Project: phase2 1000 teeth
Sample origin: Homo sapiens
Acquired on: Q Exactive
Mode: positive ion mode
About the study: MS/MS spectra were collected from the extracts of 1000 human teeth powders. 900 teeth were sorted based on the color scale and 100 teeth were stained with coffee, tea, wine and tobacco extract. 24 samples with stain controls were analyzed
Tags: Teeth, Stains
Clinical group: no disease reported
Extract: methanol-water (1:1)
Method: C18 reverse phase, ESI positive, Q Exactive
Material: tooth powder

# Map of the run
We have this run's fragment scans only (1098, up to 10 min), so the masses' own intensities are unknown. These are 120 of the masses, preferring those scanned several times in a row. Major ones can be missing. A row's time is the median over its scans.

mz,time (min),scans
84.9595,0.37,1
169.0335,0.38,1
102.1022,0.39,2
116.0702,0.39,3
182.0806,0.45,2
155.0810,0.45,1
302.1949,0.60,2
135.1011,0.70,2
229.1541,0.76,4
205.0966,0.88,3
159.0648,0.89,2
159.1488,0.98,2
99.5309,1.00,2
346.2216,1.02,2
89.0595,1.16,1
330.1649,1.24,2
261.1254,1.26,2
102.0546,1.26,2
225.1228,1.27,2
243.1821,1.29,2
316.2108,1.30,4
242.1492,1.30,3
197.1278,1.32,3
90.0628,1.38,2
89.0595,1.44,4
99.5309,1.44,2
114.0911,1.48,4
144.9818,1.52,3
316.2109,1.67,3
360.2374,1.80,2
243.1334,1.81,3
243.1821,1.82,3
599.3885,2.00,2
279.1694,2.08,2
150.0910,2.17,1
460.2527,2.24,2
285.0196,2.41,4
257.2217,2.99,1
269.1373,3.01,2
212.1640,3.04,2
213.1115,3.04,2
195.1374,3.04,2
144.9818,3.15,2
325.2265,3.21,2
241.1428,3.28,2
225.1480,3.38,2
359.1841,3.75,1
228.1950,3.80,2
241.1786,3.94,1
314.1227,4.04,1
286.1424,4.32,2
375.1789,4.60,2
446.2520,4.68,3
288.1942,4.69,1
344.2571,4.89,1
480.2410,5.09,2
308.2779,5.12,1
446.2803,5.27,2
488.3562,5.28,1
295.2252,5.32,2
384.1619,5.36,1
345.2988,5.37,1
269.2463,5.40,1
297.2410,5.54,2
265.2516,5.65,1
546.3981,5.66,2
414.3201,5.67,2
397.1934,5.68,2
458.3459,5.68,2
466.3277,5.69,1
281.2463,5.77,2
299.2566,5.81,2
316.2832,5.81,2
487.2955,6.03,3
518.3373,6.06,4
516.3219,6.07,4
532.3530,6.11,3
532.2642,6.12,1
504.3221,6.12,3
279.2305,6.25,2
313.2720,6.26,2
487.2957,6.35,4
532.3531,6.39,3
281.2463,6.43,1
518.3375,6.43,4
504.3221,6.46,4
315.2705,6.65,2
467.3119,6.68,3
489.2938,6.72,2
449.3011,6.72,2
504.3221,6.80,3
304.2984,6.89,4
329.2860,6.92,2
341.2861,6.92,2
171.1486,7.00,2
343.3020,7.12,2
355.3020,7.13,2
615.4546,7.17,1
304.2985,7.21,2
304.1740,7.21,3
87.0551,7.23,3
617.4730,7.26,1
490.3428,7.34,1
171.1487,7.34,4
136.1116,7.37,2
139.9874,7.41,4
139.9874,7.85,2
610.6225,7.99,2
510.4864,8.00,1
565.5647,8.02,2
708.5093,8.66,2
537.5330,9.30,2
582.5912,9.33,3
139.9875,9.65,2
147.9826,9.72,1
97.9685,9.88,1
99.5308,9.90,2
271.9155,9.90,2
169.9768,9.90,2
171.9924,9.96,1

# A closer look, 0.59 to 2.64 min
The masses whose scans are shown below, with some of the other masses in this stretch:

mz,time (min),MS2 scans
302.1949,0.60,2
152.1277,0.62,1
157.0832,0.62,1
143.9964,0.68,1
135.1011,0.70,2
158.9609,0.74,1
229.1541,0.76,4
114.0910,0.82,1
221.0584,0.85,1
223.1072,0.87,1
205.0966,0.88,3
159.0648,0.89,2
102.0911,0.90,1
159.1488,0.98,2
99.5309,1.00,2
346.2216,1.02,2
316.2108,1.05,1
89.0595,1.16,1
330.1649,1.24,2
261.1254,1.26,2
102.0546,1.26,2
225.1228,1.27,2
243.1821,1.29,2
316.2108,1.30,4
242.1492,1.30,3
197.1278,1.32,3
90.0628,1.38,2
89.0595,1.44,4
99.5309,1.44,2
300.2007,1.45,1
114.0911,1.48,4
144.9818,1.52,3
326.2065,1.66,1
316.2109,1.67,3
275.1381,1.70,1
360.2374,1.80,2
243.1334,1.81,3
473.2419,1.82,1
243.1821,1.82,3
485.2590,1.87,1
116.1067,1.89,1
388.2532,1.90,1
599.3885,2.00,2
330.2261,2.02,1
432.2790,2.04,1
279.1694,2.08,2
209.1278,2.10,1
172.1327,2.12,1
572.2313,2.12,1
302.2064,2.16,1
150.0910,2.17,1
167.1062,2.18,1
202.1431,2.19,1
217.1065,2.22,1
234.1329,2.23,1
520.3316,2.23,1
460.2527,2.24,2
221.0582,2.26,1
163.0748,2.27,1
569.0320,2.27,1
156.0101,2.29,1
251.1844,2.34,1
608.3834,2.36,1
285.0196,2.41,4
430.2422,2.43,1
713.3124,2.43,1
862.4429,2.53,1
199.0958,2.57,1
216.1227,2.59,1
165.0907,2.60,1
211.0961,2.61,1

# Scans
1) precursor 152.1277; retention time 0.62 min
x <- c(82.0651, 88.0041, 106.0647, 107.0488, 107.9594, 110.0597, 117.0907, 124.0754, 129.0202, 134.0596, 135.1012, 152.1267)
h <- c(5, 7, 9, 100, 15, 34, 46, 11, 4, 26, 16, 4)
Ion formula C6H18NO3+; adduct and structure open. A better scan would help confirm this.

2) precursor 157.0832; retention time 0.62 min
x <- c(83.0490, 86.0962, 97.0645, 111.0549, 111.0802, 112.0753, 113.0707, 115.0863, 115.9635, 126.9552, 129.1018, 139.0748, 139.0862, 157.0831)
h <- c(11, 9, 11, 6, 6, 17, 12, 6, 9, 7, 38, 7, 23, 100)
Low-mass fragments fit 115.0863 C5H11N2O+, 113.0707 C5H9N2O+, 112.0753 C6H10NO+, 111.0549 C5H7N2O+, 83.0490 C5H7O+.

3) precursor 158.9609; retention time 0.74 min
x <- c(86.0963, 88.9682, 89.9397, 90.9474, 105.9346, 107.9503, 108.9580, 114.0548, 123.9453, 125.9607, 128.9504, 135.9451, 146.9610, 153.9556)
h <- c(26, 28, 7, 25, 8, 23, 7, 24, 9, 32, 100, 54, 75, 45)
Likely inorganic or metal-containing ion.

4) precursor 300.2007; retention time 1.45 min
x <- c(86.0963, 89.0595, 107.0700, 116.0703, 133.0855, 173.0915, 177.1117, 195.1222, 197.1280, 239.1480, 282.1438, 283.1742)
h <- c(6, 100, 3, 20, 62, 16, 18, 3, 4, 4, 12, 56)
[M+NH4]+ of C12H26O7, probably Hexaethylene glycol, OCCOCCOCCOCCOCCOCCO.
Possible structures for C12H26O7 [M+NH4]+ (probability):
Hexaethylene glycol, OCCOCCOCCOCCOCCOCCO, p=0.86
something else, p=0.14
Peaks:
283.1742: C12H27O7+ (loss of NH3)
133.0855: C6H13O3+
89.0595: C4H9O2+

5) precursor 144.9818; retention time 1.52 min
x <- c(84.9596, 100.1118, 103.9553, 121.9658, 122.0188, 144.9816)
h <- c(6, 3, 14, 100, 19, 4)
Likely inorganic or metal-containing ion.

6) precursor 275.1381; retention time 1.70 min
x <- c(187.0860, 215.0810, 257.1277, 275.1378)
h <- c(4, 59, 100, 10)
Ion C15H19N2O3+, likely [M+H]+ of C15H18N2O3; structure open.
Possible structures for C15H18N2O3 [M+H]+ (probability):
Imazamethabenz, Cc1ccc(C(=O)O)c(C2=NC(=O)C(C)(C(C)C)N2)c1, p=0.26
something else, p=0.74
Peaks:
275.1378: C15H19N2O3+ precursor
257.1277: C15H17N2O2+ (loss of H2O)
215.0810: C12H11N2O2+ (loss of C3H8O)
187.0860: C11H11N2O+ (loss of C4H8O2)

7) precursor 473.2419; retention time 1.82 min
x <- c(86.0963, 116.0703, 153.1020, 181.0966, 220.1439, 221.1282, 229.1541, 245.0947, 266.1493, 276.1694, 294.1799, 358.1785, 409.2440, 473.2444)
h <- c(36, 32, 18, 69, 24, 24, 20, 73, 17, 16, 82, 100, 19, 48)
Ion C21H37N4O6S+, likely [M+H]+ of C21H36N4O6S; structure open.
Possible structures for C21H36N4O6S [M+H]+ (probability):
CC(C)CC(NC(=O)C1CCCN1C(=O)C(N)CCS(C)=O)C(=O)N1CCCC1C(=O)O (in silico), p=0.15
CCC(C)C(NC(=O)C1CCCN1C(=O)C(N)CCS(C)=O)C(=O)N1CCCC1C(=O)O (in silico), p=0.05
something else, p=0.80
Peaks:
473.2444: C21H37N4O6S+ precursor
409.2440: C20H33N4O5+ (loss of CH4OS)
358.1785: C16H28N3O4S+
294.1799: C15H24N3O3+
276.1694: C15H22N3O2+
266.1493: C13H20N3O3+
229.1541: C11H21N2O3+
221.1282: C12H17N2O2+
220.1439: C12H18N3O+
181.0966: C9H13N2O2+
153.1020: C8H13N2O+
116.0703: C5H10NO2+
86.0963: C5H12N+

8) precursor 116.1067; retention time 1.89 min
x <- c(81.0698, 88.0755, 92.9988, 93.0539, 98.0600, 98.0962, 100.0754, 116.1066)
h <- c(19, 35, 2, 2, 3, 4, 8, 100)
Ion formula C6H14NO+; adduct and structure open.
Peaks:
116.1066: C6H14NO+ precursor
100.0754: C5H10NO+ (loss of CH4)
98.0962: C6H12N+ (loss of H2O)
88.0755: C4H10NO+ (loss of C2H4)
81.0698: C6H9+ (loss of H2O + NH3)

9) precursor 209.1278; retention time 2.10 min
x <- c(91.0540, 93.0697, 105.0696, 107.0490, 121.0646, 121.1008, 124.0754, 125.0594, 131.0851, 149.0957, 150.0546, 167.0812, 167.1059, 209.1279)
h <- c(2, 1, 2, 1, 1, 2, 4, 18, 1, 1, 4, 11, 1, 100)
Ion formula C11H17N2O2+; adduct and structure open.
Peaks:
209.1279: C11H17N2O2+ precursor
167.1059: C10H15O2+ (loss of CH2N2)
167.0812: C8H11N2O2+ (loss of C3H6)
150.0546: C8H8NO2+ (loss of C3H9N)
149.0957: C10H13O+ (loss of CH4N2O)
131.0851: C10H11+ (loss of CH6N2O2)
125.0594: C7H9O2+ (loss of C4H8N2)
124.0754: C7H10NO+ (loss of C4H7NO)
121.1008: C9H13+ (loss of C2H4N2O2)
121.0646: C8H9O+ (loss of C3H8N2O)
107.0490: C7H7O+
105.0696: C8H9+
93.0697: C7H9+
91.0540: C7H7+

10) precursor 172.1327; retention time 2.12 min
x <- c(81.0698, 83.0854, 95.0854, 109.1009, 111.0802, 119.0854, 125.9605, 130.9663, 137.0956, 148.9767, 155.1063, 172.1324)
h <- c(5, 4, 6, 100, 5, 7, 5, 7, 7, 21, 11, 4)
Ion C9H18NO2+, likely [M+NH4]+ of C9H14O2; structure open.
Peaks:
172.1324: C9H18NO2+ precursor
155.1063: C9H15O2+ (loss of NH3)
137.0956: C9H13O+ (loss of H2O + NH3)
119.0854: C9H11+ (loss of 2 H2O + NH3)
111.0802: C7H11O+ (loss of C2H7NO)
109.1009: C8H13+ (loss of CH5NO2)
95.0854: C7H11+ (loss of C2H7NO2)
83.0854: C6H11+ (loss of C3H7NO2)
81.0698: C6H9+ (loss of C3H9NO2)

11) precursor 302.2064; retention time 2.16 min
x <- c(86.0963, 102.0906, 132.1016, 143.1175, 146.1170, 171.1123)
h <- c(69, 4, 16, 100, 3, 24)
Ion C14H28N3O4+, likely [M+H]+ of C14H27N3O4; structure open.
Possible structures for C14H27N3O4 [M+H]+ (probability):
Gly-Ile-Ile, CCC(C)C(NC(=O)C(NC(=O)CN)C(C)CC)C(=O)O, p=0.17
Gly-Leu-Ile, CCC(C)C(NC(=O)C(CC(C)C)NC(=O)CN)C(=O)O, p=0.05
Gly-Ile-Leu, CCC(C)C(NC(=O)CN)C(=O)NC(CC(C)C)C(=O)O, p=0.04
something else, p=0.74
Peaks:
171.1123: C8H15N2O2+
143.1175: C7H15N2O+
132.1016: C6H14NO2+
86.0963: C5H12N+

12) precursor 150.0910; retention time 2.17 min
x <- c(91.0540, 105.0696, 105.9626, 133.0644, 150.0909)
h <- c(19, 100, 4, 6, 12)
Ion formula C9H12NO+; adduct and structure open.
Peaks:
150.0909: C9H12NO+ precursor
133.0644: C9H9O+ (loss of NH3)
105.0696: C8H9+ (loss of CH3NO)
91.0540: C7H7+ (loss of C2H5NO)

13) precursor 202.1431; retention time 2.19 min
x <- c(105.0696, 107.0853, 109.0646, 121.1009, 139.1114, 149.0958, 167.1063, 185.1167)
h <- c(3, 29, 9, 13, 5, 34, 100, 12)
Ion C10H20NO3+, likely [M+NH4]+ of C10H16O3; structure open. Likely class: Lactones.
Possible structures for C10H16O3 [M+NH4]+ (probability):
CC(=O)CCCCC1CCC(=O)O1 (in silico), p=0.17
CC(=O)CCC1CC(=O)OC1(C)C, p=0.03
6,6-dimethyl-5-(2-oxopropyl)oxan-2-one, CC(=O)CC1CCC(=O)OC1(C)C, p=0.03
something else, p=0.77
Peaks:
185.1167: C10H17O3+ (loss of NH3)
167.1063: C10H15O2+ (loss of H2O + NH3)
149.0958: C10H13O+ (loss of 2 H2O + NH3)
139.1114: C9H15O+ (loss of CH5NO2)
121.1009: C9H13+
109.0646: C7H9O+
107.0853: C8H11+

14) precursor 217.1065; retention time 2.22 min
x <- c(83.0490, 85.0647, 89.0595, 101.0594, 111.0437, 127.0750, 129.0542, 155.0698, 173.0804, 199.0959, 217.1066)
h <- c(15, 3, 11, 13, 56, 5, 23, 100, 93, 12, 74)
Ion formula C10H17O5+; adduct and structure open.
Peaks:
217.1066: C10H17O5+ precursor
199.0959: C10H15O4+ (loss of H2O)
173.0804: C8H13O4+ (loss of C2H4O)
155.0698: C8H11O3+ (loss of C2H6O2)
129.0542: C6H9O3+ (loss of C4H8O2)
127.0750: C7H11O2+ (loss of C3H6O3)
111.0437: C6H7O2+
101.0594: C5H9O2+
89.0595: C4H9O2+
83.0490: C5H7O+

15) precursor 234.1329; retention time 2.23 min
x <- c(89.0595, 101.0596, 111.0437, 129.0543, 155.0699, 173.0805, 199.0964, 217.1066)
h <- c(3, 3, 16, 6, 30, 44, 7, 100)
Ion formula C10H20NO5+; adduct and structure open.
Peaks:
217.1066: C10H17O5+ (loss of NH3)
199.0964: C10H15O4+ (loss of H2O + NH3)
173.0805: C8H13O4+ (loss of C2H7NO)
155.0699: C8H11O3+
129.0543: C6H9O3+
111.0437: C6H7O2+

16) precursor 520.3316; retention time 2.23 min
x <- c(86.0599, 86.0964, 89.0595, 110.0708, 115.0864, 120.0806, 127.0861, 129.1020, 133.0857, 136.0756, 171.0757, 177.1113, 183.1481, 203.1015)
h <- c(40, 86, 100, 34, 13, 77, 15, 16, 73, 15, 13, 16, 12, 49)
Ion formula C22H50NO12+; adduct and structure open.
Peaks:
177.1113: C8H17O4+
133.0857: C6H13O3+
89.0595: C4H9O2+

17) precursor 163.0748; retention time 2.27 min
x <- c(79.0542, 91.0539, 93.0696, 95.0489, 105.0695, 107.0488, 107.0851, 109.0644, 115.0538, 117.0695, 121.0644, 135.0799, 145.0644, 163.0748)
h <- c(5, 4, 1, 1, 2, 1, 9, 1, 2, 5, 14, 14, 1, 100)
Ion formula C10H11O2+; adduct and structure open.
Peaks:
163.0748: C10H11O2+ precursor
145.0644: C10H9O+ (loss of H2O)
135.0799: C9H11O+ (loss of CO)
121.0644: C8H9O+ (loss of C2H2O)
117.0695: C9H9+ (loss of CH2O2)
115.0538: C9H7+ (loss of CH4O2)
109.0644: C7H9O+ (loss of C3H2O)
107.0851: C8H11+ (loss of C2O2)
107.0488: C7H7O+ (loss of C3H4O)
105.0695: C8H9+ (loss of C2H2O2)
95.0489: C6H7O+ (loss of C4H4O)
93.0696: C7H9+ (loss of C3H2O2)
91.0539: C7H7+ (loss of C3H4O2)
79.0542: C6H7+ (loss of C4H4O2)

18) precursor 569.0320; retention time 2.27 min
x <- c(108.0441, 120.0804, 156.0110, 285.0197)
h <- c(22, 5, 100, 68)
Ion formula C20H19Cl2N8O4S2+; adduct and structure open. Likely class: Benzene and substituted derivatives.
Peaks:
120.0804: C8H10N+
108.0441: C6H6NO+

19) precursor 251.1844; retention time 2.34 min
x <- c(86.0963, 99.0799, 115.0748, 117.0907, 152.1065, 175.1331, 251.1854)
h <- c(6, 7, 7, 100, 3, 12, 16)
Ion C12H27O5+, likely [M+H]+ of C12H26O5; structure open. Likely class: Organooxygen compounds.
Possible structures for C12H26O5 [M+H]+ (probability):
CC(O)COCC(C)OC(C)COCC(C)O, p=0.29
Tetrapropylene glycol, CC(O)COC(C)COC(C)COC(C)CO, p=0.18
CC(O)COC(C)COCC(C)OCC(C)O, p=0.17
1-[2-[2-(2-hydroxypropoxy)propoxy]propoxy]propan-2-ol, CC(O)COCC(C)OCC(C)OCC(C)O, p=0.09
3-[3-[3-(3-hydroxypropoxy)propoxy]propoxy]propan-1-ol, OCCCOCCCOCCCOCCCO, p=0.09
something else, p=0.18
Peaks:
251.1854: C12H27O5+ precursor
175.1331: C9H19O3+ (loss of C3H8O2)
117.0907: C6H13O2+
115.0748: C6H11O2+
99.0799: C6H11O+

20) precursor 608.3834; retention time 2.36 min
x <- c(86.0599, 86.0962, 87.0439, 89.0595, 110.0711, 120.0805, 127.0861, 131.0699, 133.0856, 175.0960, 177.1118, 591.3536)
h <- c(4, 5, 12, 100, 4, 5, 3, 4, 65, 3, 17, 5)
Ion formula C26H58NO14+; adduct and structure open. Likely class: Organooxygen compounds.
Peaks:
177.1118: C8H17O4+
133.0856: C6H13O3+
131.0699: C6H11O3+
89.0595: C4H9O2+
87.0439: C4H7O2+

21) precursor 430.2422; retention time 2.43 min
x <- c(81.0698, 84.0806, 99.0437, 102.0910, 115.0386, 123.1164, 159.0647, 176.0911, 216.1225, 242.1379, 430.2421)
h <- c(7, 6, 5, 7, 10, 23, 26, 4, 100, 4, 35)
Ion formula C21H36NO8+; adduct and structure open.
Peaks:
430.2421: C21H36NO8+ precursor
242.1379: C12H20NO4+
216.1225: C10H18NO4+
176.0911: C7H14NO4+
159.0647: C7H11O4+
123.1164: C9H15+
115.0386: C5H7O3+
102.0910: C5H12NO+
99.0437: C5H7O2+
84.0806: C5H10N+
81.0698: C6H9+

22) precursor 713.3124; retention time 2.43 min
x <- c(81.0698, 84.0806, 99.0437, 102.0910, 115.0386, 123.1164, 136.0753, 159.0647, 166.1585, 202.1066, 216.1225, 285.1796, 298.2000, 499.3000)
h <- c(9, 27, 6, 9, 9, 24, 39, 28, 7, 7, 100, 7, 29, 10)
Ion C34H45N6O11+, likely [M+H]+ of C34H44N6O11; structure open.
Possible structures for C34H44N6O11 [M+H]+ (probability):
CC(C)CC(NC(=O)C1CCC(=O)N1)C(=O)NC(CO)C(=O)NC(Cc1ccc(O)cc1)C(=O)NCC(=O)NC(Cc1ccc(O)cc1)C(=O)O (in silico), p=0.14
CCC(C)C(NC(=O)C1CCC(=O)N1)C(=O)NC(CO)C(=O)NC(Cc1ccc(O)cc1)C(=O)NCC(=O)NC(Cc1ccc(O)cc1)C(=O)O (in silico), p=0.04
something else, p=0.82
Peaks:
298.2000: C16H28NO4+
285.1796: C14H25N2O4+
216.1225: C10H18NO4+
202.1066: C9H16NO4+
166.1585: C11H20N+
159.0647: C7H11O4+
136.0753: C8H10NO+
123.1164: C9H15+
115.0386: C5H7O3+
102.0910: C5H12NO+
99.0437: C5H7O2+
84.0806: C5H10N+
81.0698: C6H9+

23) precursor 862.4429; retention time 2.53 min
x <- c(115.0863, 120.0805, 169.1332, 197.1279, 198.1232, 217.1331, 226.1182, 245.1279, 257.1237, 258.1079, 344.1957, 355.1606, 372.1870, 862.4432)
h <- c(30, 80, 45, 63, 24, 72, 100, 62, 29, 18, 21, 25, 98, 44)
Ion C43H60N9O10+, likely [M+H]+ of C43H59N9O10; structure open.
Possible structures for C43H59N9O10 [M+H]+ (probability):
CC(C)C(N)C(=O)N1CCCC1C(=O)NC(Cc1ccccc1)C(=O)NC(Cc1ccccc1)C(=O)N1CCCC1C(=O)NC(CCC(N)=O)C(=O)NC(CCC(N)=O)C(=O)O (in silico), p=0.21
something else, p=0.79
Peaks:
862.4432: C43H60N9O10+ precursor
344.1957: C19H26N3O3+
258.1079: C10H16N3O5+
257.1237: C10H17N4O4+
245.1279: C14H17N2O2+
226.1182: C10H16N3O3+
217.1331: C13H17N2O+
198.1232: C9H16N3O2+
197.1279: C10H17N2O2+
169.1332: C9H17N2O+
120.0805: C8H10N+
115.0863: C5H11N2O+

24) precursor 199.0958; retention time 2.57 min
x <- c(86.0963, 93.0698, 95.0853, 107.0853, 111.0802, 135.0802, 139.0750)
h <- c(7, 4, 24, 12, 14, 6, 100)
Ion formula C10H15O4+; adduct and structure open.
Peaks:
139.0750: C8H11O2+ (loss of C2H4O2)
135.0802: C9H11O+ (loss of CH2O2 + H2O)
111.0802: C7H11O+ (loss of C3H4O3)
107.0853: C8H11+ (loss of C2H4O4)
95.0853: C7H11+
93.0698: C7H9+

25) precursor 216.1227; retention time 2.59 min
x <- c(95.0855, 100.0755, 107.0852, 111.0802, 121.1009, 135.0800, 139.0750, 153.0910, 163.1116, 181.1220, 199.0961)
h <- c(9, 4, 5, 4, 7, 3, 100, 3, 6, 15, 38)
Ion C10H18NO4+, likely [M+NH4]+ of C10H14O4; structure open.
Peaks:
199.0961: C10H15O4+ (loss of NH3)
139.0750: C8H11O2+ (loss of C2H7NO2)
121.1009: C9H13+ (loss of CH5NO4)
107.0852: C8H11+
95.0855: C7H11+

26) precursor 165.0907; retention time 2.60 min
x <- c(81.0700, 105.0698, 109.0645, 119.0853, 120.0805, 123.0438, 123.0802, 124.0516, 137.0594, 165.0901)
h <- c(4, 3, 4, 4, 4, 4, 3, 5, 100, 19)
Ion formula C10H13O2+; adduct and structure open. Possibly formed in the source.
Peaks:
165.0901: C10H13O2+ precursor
137.0594: C8H9O2+ (loss of C2H4)
123.0438: C7H7O2+ (loss of C3H6)

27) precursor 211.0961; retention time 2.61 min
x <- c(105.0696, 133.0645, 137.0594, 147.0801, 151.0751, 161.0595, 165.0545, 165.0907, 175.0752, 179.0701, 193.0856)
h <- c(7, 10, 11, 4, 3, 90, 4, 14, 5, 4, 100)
Ion C11H15O4+, likely [M+H]+ of C11H14O4; structure open. Likely class: Organooxygen compounds.
Possible structures for C11H14O4 [M+H]+ (probability):
Methylxanthoxylin, COc1cc(OC)c(C(C)=O)c(O)c1C, p=0.15
Bancroftinone, COc1cc(O)c(C(C)=O)c(OC)c1C, p=0.11
Dehydromadisone, CCc1c(O)cc(OC)c(C(C)=O)c1O, p=0.05
something else, p=0.69
Peaks:
193.0856: C11H13O3+ (loss of H2O)
175.0752: C11H11O2+ (loss of 2 H2O)
165.0907: C10H13O2+ (loss of CH2O2)
165.0545: C9H9O3+ (loss of C2H6O)
161.0595: C10H9O2+
137.0594: C8H9O2+ (loss of C3H6O2)
133.0645: C9H9O+ (loss of C2H6O3)
105.0696: C8H9+

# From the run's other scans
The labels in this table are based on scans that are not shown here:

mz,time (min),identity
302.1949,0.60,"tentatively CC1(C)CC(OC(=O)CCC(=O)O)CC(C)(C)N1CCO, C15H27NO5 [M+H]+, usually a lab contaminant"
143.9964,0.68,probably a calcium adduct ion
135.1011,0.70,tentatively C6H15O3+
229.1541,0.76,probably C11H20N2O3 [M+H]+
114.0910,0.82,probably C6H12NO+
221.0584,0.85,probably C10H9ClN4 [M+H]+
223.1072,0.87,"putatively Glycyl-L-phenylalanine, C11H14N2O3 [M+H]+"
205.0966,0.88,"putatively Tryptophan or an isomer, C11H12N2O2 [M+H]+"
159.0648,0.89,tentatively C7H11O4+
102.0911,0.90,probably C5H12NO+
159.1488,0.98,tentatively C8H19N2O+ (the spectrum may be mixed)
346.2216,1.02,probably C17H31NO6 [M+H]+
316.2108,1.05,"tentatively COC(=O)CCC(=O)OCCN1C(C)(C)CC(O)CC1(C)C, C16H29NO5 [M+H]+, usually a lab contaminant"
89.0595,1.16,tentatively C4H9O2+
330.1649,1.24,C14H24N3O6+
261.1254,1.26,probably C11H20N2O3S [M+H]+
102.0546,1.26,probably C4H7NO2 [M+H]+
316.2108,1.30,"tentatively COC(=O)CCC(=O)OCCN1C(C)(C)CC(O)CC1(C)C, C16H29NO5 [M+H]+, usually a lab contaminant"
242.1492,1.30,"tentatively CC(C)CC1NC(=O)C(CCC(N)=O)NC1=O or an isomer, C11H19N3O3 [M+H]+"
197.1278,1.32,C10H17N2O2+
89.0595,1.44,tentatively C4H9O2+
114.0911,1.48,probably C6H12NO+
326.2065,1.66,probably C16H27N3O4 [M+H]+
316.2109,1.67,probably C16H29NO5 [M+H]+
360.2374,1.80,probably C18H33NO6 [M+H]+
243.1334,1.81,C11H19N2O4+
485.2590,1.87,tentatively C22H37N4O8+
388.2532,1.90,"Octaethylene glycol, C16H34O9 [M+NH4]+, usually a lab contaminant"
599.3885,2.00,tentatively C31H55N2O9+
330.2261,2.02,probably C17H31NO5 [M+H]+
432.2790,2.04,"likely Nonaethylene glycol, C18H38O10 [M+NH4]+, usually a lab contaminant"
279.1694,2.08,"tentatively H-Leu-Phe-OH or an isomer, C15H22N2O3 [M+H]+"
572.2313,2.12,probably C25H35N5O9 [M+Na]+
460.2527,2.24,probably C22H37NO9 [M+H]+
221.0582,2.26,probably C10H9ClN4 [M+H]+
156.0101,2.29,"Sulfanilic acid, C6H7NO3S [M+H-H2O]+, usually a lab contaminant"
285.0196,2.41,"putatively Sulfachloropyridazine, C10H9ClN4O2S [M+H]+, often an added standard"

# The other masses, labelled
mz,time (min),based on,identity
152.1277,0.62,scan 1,probably C6H18NO3+
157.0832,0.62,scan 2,not assigned
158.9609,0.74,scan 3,probably an inorganic or metal-containing ion
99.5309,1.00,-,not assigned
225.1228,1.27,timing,probably [M+H-NH3]+ of the molecule that gives 242.1492 (tentatively CC(C)CC1NC(=O)C(CCC(N)=O)NC1=O or an isomer)
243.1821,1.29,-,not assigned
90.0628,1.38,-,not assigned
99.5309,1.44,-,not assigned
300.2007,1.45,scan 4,"likely Hexaethylene glycol, C12H26O7 [M+NH4]+, usually a lab contaminant"
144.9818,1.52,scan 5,probably an inorganic or metal-containing ion
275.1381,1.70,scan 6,probably C15H18N2O3 [M+H]+
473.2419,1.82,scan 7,probably C21H36N4O6S [M+H]+
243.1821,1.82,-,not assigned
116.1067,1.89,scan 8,C6H14NO+
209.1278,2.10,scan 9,C11H17N2O2+
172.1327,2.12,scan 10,probably C9H14O2 [M+NH4]+
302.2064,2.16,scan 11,probably C14H27N3O4 [M+H]+
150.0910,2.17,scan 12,C9H12NO+
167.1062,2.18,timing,probably [M+H-H2O]+ of the molecule that gives 202.1431 (C10H16O3)
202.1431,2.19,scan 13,probably C10H16O3 [M+NH4]+
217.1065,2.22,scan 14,C10H17O5+
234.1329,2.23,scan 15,C10H20NO5+
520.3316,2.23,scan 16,C22H50NO12+
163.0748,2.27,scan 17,C10H11O2+
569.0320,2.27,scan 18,C20H19Cl2N8O4S2+
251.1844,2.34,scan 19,probably C12H26O5 [M+H]+
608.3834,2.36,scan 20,C26H58NO14+
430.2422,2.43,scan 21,C21H36NO8+
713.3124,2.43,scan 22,probably C34H44N6O11 [M+H]+
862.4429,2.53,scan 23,probably C43H59N9O10 [M+H]+
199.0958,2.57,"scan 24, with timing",probably [M+H]+ of the molecule that gives 216.1227 (C10H14O4)
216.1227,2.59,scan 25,probably C10H14O4 [M+NH4]+
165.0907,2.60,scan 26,C10H13O2+
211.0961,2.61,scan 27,probably C11H14O4 [M+H]+

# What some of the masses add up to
- At 1.30 min, 2 masses probably come from one molecule, tentatively CC(C)CC1NC(=O)C(CCC(N)=O)NC1=O or an isomer (C11H19N3O3): 242.1492 [M+H]+ and 225.1228 [M+H-NH3]+.
- At 2.19 min, 2 masses probably come from one molecule, C10H16O3: 202.1431 [M+NH4]+ and 167.1062 [M+H-H2O]+.
- At 2.59 min, 2 masses probably come from one molecule, C10H14O4: 216.1227 [M+NH4]+ and 199.0958 [M+H]+.